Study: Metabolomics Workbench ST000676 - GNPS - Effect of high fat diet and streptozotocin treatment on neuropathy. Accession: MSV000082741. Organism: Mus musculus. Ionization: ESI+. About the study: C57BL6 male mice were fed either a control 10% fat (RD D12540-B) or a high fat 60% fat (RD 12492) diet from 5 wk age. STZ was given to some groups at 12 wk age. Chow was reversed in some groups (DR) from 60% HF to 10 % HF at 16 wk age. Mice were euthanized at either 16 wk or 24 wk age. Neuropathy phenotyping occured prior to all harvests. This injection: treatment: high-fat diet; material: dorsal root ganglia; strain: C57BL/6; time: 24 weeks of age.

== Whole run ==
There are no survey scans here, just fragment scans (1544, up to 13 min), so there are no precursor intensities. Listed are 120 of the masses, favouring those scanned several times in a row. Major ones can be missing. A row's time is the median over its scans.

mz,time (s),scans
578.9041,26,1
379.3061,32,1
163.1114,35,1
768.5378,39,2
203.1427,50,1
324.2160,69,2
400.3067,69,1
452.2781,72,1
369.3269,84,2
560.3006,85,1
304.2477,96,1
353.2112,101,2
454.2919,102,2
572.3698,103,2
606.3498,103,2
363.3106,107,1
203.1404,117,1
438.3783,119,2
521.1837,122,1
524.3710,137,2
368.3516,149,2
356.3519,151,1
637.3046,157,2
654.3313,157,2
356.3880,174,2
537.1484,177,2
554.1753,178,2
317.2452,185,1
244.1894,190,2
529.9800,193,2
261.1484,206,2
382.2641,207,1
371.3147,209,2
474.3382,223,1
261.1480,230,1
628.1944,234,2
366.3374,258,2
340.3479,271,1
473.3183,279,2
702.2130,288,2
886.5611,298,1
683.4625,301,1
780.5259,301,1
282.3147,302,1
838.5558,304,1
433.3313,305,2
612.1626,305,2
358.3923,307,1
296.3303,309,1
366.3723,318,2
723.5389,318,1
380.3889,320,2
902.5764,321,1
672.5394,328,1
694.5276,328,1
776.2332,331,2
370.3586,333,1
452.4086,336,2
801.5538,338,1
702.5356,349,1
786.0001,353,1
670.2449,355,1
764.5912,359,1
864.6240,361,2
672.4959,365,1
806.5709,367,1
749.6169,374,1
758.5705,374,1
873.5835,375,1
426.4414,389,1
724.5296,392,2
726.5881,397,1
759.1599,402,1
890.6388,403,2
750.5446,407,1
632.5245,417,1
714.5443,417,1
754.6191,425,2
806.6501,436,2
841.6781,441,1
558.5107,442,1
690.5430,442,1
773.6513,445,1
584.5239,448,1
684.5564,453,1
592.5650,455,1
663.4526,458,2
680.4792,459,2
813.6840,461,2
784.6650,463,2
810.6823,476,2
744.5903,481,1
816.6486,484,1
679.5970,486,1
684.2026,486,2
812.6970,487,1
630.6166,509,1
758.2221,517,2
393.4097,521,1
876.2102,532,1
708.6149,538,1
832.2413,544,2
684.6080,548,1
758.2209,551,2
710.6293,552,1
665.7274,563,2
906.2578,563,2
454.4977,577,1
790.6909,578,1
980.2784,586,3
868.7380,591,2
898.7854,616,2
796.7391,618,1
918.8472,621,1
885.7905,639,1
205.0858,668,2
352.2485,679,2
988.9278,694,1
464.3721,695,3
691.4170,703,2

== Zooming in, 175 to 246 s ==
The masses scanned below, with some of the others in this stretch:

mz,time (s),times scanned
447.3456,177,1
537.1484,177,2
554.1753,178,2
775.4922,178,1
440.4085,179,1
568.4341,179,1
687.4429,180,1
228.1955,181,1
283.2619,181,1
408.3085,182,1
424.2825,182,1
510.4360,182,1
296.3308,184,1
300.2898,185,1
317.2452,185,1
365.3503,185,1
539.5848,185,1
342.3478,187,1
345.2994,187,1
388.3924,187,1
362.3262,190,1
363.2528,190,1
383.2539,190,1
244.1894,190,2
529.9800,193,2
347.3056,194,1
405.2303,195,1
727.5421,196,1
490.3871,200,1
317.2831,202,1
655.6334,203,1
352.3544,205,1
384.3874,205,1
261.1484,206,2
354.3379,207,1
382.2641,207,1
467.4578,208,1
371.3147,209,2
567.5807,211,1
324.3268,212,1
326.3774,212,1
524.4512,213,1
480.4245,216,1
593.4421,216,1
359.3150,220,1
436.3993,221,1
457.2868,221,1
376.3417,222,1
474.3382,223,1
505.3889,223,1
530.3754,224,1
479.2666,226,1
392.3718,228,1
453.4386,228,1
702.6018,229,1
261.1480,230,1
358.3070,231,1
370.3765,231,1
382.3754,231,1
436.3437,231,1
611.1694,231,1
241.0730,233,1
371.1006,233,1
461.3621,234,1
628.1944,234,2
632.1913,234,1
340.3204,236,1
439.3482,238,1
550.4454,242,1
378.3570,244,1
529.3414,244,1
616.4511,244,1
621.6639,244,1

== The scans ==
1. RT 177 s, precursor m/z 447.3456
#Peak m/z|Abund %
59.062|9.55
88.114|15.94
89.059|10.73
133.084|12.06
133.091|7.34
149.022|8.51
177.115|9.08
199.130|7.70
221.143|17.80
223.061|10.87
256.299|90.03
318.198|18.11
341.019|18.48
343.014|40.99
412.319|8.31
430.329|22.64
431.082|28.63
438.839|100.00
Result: Best ion formula, uncertain: C28H47O4+. This scan alone may not settle the call.

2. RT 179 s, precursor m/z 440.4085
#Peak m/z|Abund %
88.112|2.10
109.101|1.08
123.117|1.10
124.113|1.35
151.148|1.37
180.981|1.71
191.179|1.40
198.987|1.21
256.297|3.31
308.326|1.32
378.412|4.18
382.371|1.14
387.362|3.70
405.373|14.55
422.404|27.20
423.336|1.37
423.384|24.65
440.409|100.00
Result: Composition C27H54NO3+; not identified further. Confidence 0.98.
Peak assignments:
- 88.112 C5H14N+
- 123.117 C9H15+
- 124.113 C8H14N+
- 151.148 C11H19+
- 191.179 C14H23+
- 378.412 C26H52N+ (CH2O3 lost)
- 382.371 C24H48NO2+ (C3H6O lost)
- 387.362 C27H47O+ (2 H2O + NH3 lost)
- 405.373 C27H49O2+ (H2O + NH3 lost)
- 423.384 C27H51O3+ (NH3 lost)
- 440.409 C27H54NO3+ precursor

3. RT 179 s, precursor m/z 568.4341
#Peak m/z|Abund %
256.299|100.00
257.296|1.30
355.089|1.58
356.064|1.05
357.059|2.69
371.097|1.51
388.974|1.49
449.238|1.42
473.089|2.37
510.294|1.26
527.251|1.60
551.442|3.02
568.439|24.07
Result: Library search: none. Tentative formulas, best first: C36H58NO4+, score 0.19.

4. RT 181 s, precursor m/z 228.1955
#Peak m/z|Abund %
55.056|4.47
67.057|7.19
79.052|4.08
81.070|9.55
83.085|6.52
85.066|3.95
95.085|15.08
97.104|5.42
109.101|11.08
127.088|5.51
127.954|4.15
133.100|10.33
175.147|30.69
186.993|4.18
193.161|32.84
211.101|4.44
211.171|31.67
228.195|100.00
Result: Composition C13H26NO2+; not identified further. Confidence 0.98. Class: Fatty Acyls. This scan alone may not settle the call.
Peak assignments:
- 81.070 C6H9+
- 83.085 C6H11+
- 85.066 C5H9O+
- 95.085 C7H11+
- 109.101 C8H13+
- 175.147 C13H19+ (2 H2O + NH3 lost)
- 211.171 C13H23O2+ (NH3 lost)
- 228.195 C13H26NO2+ precursor

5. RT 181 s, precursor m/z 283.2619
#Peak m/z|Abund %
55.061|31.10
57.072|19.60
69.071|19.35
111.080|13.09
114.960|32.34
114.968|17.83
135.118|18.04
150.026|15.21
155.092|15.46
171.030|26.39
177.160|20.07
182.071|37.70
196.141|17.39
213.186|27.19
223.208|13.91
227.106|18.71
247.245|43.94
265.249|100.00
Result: Best ion formula, uncertain: C18H35O2+.

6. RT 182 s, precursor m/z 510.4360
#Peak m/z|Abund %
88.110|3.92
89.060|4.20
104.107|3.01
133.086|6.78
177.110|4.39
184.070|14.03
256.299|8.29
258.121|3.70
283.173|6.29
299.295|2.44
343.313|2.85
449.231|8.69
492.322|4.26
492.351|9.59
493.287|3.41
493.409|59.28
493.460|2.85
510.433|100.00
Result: C27H60NO7+; most likely C27H56O7 as [M+NH4]+. No structure assigned. This scan alone may not settle the call. Confidence 0.80.
Structure candidates for C27H56O7 [M+NH4]+, most likely first:
- 0.39 CCCCCCCCCCCCCCCOCCOCCOCCOCCOCCOCCO
- 0.61 none of these
Peak assignments:
- 256.299 C17H38N+
- 493.409 C27H57O7+ (NH3 lost)
- 510.433 C27H60NO7+ precursor

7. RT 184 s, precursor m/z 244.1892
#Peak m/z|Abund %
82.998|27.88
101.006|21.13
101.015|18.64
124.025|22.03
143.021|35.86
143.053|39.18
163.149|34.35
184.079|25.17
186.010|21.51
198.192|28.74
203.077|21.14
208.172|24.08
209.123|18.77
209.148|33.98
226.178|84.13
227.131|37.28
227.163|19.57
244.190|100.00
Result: Best ion formula, uncertain: C13H26NO3+.

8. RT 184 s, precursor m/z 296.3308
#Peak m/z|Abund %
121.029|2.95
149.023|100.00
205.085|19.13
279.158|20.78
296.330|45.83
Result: Best ion formula, uncertain: C20H42N+. Possibly formed in the source. Some main peaks are unassigned, so the spectrum may be mixed.

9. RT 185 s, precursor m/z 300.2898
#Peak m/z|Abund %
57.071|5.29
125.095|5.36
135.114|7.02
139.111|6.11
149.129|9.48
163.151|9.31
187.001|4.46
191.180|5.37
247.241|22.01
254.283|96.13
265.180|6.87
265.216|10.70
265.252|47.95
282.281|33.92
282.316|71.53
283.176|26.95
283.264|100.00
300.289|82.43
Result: Composition C18H38NO2+; not identified further. This scan alone may not settle the call. Confidence 0.98.
Peak assignments:
- 57.071 C4H9+
- 125.095 C8H13O+
- 247.241 C18H31+ (2 H2O + NH3 lost)
- 254.283 C17H36N+ (CH2O2 lost)
- 265.252 C18H33O+ (H2O + NH3 lost)
- 283.264 C18H35O2+ (NH3 lost)
- 300.289 C18H38NO2+ precursor

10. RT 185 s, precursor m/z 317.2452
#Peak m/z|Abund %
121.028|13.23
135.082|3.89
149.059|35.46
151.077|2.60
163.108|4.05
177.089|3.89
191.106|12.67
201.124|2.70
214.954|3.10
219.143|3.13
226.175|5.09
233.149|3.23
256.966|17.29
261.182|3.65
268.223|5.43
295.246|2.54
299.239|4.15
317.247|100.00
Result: Best ion formula, uncertain: C21H33O2+. This scan alone may not settle the call. Confidence 0.78.
Peak assignments:
- 121.028 C7H5O2+
- 149.059 C9H9O2+
- 191.106 C12H15O2+
- 299.239 C21H31O+ (H2O lost)
- 317.247 C21H33O2+ precursor

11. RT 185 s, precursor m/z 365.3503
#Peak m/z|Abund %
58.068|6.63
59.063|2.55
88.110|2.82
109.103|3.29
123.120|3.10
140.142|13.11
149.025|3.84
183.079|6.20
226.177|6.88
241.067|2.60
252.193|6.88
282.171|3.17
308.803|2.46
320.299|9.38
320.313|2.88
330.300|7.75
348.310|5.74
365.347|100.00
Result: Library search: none. No formula scored well. Small ions: 140.142 C9H18N+.

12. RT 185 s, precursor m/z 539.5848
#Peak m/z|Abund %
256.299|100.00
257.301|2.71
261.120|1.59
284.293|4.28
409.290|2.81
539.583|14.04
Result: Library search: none. Tentative formulas, best first: C35H75N2O+, score 0.22.

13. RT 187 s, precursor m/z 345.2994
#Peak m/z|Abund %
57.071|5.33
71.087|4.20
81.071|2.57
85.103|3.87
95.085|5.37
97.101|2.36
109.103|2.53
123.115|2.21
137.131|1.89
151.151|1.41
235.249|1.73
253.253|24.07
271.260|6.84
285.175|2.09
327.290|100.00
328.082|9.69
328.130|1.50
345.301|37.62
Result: A weak lead: MG 17:0, C20H40O4, [M+H]+. This scan alone may not settle the call. Confidence 0.59.
Peak assignments:
- 95.085 C7H11+
- 253.253 C17H33O+ (C3H8O3 lost)
- 327.290 C20H39O3+ (H2O lost)
- 345.301 C20H41O4+ precursor

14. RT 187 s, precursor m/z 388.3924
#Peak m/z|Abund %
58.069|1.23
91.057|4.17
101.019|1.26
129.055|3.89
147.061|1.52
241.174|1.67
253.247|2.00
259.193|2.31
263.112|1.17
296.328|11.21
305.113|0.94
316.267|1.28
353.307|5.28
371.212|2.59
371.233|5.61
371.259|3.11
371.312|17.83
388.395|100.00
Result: Composition C27H50N+; not identified further.

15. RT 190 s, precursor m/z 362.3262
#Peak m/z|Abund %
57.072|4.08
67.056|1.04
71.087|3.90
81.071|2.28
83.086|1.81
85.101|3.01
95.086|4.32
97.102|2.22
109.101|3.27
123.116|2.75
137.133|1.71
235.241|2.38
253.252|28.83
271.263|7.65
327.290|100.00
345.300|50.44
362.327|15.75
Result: Appears at about the same time as scan 13, and the two masses fit one molecule, C20H40O4, as [M+H]+ there and [M+NH4]+ here. Likely the lipid MG 17:0 (C20H40O4, [M+NH4]+). Confidence 0.83.
Peak assignments:
- 95.086 C7H11+
- 253.252 C17H33O+
- 271.263 C17H35O2+ (C3H9NO2 lost)
- 327.290 C20H39O3+ (H2O + NH3 lost)
- 345.300 C20H41O4+ (NH3 lost)
- 362.327 C20H44NO4+ precursor

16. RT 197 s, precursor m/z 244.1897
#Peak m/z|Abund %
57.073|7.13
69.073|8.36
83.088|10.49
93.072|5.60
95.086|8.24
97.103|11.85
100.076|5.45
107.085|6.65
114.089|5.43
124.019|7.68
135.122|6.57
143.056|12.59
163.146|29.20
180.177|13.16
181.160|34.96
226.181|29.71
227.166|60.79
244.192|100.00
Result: Composition C13H26NO3+; not identified further. This scan alone may not settle the call.

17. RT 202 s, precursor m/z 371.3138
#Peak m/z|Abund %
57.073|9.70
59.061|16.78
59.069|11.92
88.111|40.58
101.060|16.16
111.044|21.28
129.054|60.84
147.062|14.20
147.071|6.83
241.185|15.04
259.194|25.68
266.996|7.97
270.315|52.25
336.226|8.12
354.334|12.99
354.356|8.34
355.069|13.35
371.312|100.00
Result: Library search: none. No formula scored well. Small ions: 101.060 C5H9O2+, 88.111 C5H14N+, 59.061 C2H7N2+.

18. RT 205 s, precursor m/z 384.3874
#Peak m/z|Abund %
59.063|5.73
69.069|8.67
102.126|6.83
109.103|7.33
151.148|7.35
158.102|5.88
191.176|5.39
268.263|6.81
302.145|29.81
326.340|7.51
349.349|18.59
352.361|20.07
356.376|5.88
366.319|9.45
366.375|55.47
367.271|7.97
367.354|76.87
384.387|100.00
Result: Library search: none. No formula scored well. Losses from the precursor: CH4O to 352.361, H2O + NH3 to 349.349. Small ions: 151.148 C11H19+, 69.069 C5H9+.

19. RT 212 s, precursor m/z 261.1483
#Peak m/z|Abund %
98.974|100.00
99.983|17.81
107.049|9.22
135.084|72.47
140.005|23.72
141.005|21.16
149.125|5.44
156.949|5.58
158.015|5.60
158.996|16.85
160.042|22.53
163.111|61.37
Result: Best ion formula, uncertain: C16H21O3+. Another ion of the same compound would help confirm this.

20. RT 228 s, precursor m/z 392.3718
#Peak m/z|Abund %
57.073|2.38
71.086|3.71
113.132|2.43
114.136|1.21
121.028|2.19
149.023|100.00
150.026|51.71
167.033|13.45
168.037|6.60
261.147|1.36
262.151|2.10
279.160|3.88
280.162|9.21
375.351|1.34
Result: Best ion formula, uncertain: C22H50NO4+. This spectrum alone may not be enough to confirm it.

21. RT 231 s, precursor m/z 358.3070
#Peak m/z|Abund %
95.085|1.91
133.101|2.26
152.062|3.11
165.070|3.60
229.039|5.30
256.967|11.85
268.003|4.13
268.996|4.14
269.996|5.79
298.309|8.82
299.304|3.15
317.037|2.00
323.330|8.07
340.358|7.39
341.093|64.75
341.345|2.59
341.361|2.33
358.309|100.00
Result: Best ion formula, uncertain: C22H41NNaO+. Another ion of the same compound would help confirm this.

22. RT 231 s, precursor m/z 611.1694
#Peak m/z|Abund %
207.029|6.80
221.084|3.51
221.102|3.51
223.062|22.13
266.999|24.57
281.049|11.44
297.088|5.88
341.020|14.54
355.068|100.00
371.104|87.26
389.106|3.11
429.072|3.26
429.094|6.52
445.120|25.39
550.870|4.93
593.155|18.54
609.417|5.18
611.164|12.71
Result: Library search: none. Tentative formulas, best first: C30H31N2O10S+, score 0.12.

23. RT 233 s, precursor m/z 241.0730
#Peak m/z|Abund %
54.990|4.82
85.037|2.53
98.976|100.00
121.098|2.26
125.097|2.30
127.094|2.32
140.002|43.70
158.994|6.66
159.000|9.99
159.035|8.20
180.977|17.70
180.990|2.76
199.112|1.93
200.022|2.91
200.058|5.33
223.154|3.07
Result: Reads as metal adduct ion. Confidence 0.86.

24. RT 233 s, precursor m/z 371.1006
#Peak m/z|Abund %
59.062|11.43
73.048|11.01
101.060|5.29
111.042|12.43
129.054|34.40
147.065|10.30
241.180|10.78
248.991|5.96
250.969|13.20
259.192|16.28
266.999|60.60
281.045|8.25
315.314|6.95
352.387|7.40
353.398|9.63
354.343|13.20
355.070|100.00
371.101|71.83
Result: Reads as siloxane background ion. Confidence 0.95.

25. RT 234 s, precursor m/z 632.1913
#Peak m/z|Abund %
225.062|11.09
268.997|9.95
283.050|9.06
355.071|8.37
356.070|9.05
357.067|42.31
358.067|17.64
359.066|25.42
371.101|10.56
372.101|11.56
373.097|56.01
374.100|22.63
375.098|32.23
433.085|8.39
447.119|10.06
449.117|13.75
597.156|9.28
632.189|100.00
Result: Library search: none. No formula scored well. Losses from the precursor: H2O + NH3 to 597.156.

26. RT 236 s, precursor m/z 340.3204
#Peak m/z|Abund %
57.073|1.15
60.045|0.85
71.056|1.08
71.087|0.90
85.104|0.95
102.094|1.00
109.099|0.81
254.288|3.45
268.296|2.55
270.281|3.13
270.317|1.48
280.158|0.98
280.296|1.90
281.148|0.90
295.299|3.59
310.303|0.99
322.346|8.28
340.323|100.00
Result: Best ion formula, uncertain: C21H42NO2+.

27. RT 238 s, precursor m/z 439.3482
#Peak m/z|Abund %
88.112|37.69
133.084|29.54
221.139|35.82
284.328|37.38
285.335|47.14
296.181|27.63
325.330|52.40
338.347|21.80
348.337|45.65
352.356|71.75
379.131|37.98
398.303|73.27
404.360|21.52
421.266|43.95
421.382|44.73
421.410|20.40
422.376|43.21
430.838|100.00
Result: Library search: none. No formula scored well. Small ions: 88.112 C5H14N+.

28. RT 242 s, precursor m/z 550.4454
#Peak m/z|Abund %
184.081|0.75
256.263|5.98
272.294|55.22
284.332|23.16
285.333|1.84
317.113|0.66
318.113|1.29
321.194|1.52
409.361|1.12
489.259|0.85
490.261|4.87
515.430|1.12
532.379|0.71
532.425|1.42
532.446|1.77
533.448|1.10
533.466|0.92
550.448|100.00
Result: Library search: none. Tentative formulas, best first: C33H60NO5+, score 0.68. Under C33H60NO5+: assigned product ions: 284.332 C19H42N+, 272.294 C17H38NO+, 256.263 C16H34NO+.

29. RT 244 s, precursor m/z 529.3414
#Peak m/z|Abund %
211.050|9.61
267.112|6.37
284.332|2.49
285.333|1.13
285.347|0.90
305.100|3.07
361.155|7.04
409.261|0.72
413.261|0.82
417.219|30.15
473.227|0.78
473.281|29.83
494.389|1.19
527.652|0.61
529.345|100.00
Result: Best ion formula, uncertain: C32H50O4P+. Confidence 0.52.
Peak assignments:
- 211.050 C10H12O3P+
- 361.155 C20H26O4P+
- 417.219 C24H34O4P+
- 473.281 C28H42O4P+ (C4H8 lost)
- 529.345 C32H50O4P+ precursor

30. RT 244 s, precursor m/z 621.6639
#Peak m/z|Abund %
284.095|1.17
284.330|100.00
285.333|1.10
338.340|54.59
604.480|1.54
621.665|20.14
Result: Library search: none. Tentative formulas, best first: C41H85N2O+, score 0.27.

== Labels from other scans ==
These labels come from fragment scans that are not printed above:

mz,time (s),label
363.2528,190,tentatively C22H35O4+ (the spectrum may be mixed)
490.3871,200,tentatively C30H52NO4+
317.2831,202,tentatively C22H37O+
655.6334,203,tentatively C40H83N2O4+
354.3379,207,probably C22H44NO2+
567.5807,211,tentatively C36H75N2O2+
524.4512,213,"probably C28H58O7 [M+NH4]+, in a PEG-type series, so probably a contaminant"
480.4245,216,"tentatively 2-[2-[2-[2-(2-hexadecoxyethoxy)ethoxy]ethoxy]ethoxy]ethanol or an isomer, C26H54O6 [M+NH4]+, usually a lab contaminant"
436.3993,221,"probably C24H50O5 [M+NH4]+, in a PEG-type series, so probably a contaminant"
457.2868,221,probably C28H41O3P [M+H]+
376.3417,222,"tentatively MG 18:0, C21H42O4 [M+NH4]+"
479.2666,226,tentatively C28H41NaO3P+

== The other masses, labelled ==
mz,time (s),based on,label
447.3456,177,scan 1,tentatively C28H47O4+
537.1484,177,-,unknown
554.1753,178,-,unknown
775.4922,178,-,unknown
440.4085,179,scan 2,C27H54NO3+
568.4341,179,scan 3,unknown
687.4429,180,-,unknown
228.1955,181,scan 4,probably C13H26NO2+
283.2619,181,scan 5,tentatively C18H35O2+
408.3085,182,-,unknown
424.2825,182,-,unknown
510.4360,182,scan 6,probably C27H56O7 [M+NH4]+
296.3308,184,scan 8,tentatively C20H42N+ (the spectrum may be mixed)
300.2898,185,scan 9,probably C18H38NO2+
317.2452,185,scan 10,tentatively C21H33O2+
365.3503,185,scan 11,unknown
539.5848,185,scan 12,unknown
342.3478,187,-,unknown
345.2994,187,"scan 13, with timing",probably [M+H]+ of the molecule that gives 362.3262 (likely MG 17:0)
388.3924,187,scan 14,probably C27H50N+
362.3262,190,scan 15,"likely MG 17:0, C20H40O4 [M+NH4]+"
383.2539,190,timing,probably [M+K]+ of the molecule that gives 362.3262 (likely MG 17:0)
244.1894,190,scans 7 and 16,tentatively C13H26NO3+
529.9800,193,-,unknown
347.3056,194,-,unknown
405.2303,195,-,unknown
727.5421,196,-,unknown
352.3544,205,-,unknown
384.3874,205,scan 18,unknown
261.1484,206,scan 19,tentatively C16H21O3+
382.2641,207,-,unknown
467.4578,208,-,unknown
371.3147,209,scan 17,unknown
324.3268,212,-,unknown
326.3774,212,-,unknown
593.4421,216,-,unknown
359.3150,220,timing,probably [M+H]+ of the molecule that gives 376.3417 (tentatively MG 18:0)
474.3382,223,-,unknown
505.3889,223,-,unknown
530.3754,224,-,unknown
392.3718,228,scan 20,"tentatively C22H50NO4+, in a PEG-type series, so probably a contaminant"
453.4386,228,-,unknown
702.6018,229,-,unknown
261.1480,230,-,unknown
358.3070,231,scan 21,tentatively C22H41NNaO+
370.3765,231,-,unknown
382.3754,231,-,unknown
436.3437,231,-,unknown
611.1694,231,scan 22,unknown
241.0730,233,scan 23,probably a metal adduct ion
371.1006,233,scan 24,probably a siloxane background ion
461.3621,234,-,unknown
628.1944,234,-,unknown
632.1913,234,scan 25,unknown
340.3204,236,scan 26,tentatively C21H42NO2+
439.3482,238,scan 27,unknown
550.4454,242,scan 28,unknown
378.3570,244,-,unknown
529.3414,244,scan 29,tentatively C32H50O4P+
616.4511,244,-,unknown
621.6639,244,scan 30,unknown

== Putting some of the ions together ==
- At 190 s, 3 masses probably come from one molecule, likely MG 17:0 (C20H40O4): 362.3262 [M+NH4]+, 345.2994 [M+H]+ and 383.2539 [M+K]+.
- At 222 s, 2 masses probably come from one molecule, tentatively MG 18:0 (C21H42O4): 376.3417 [M+NH4]+ and 359.3150 [M+H]+.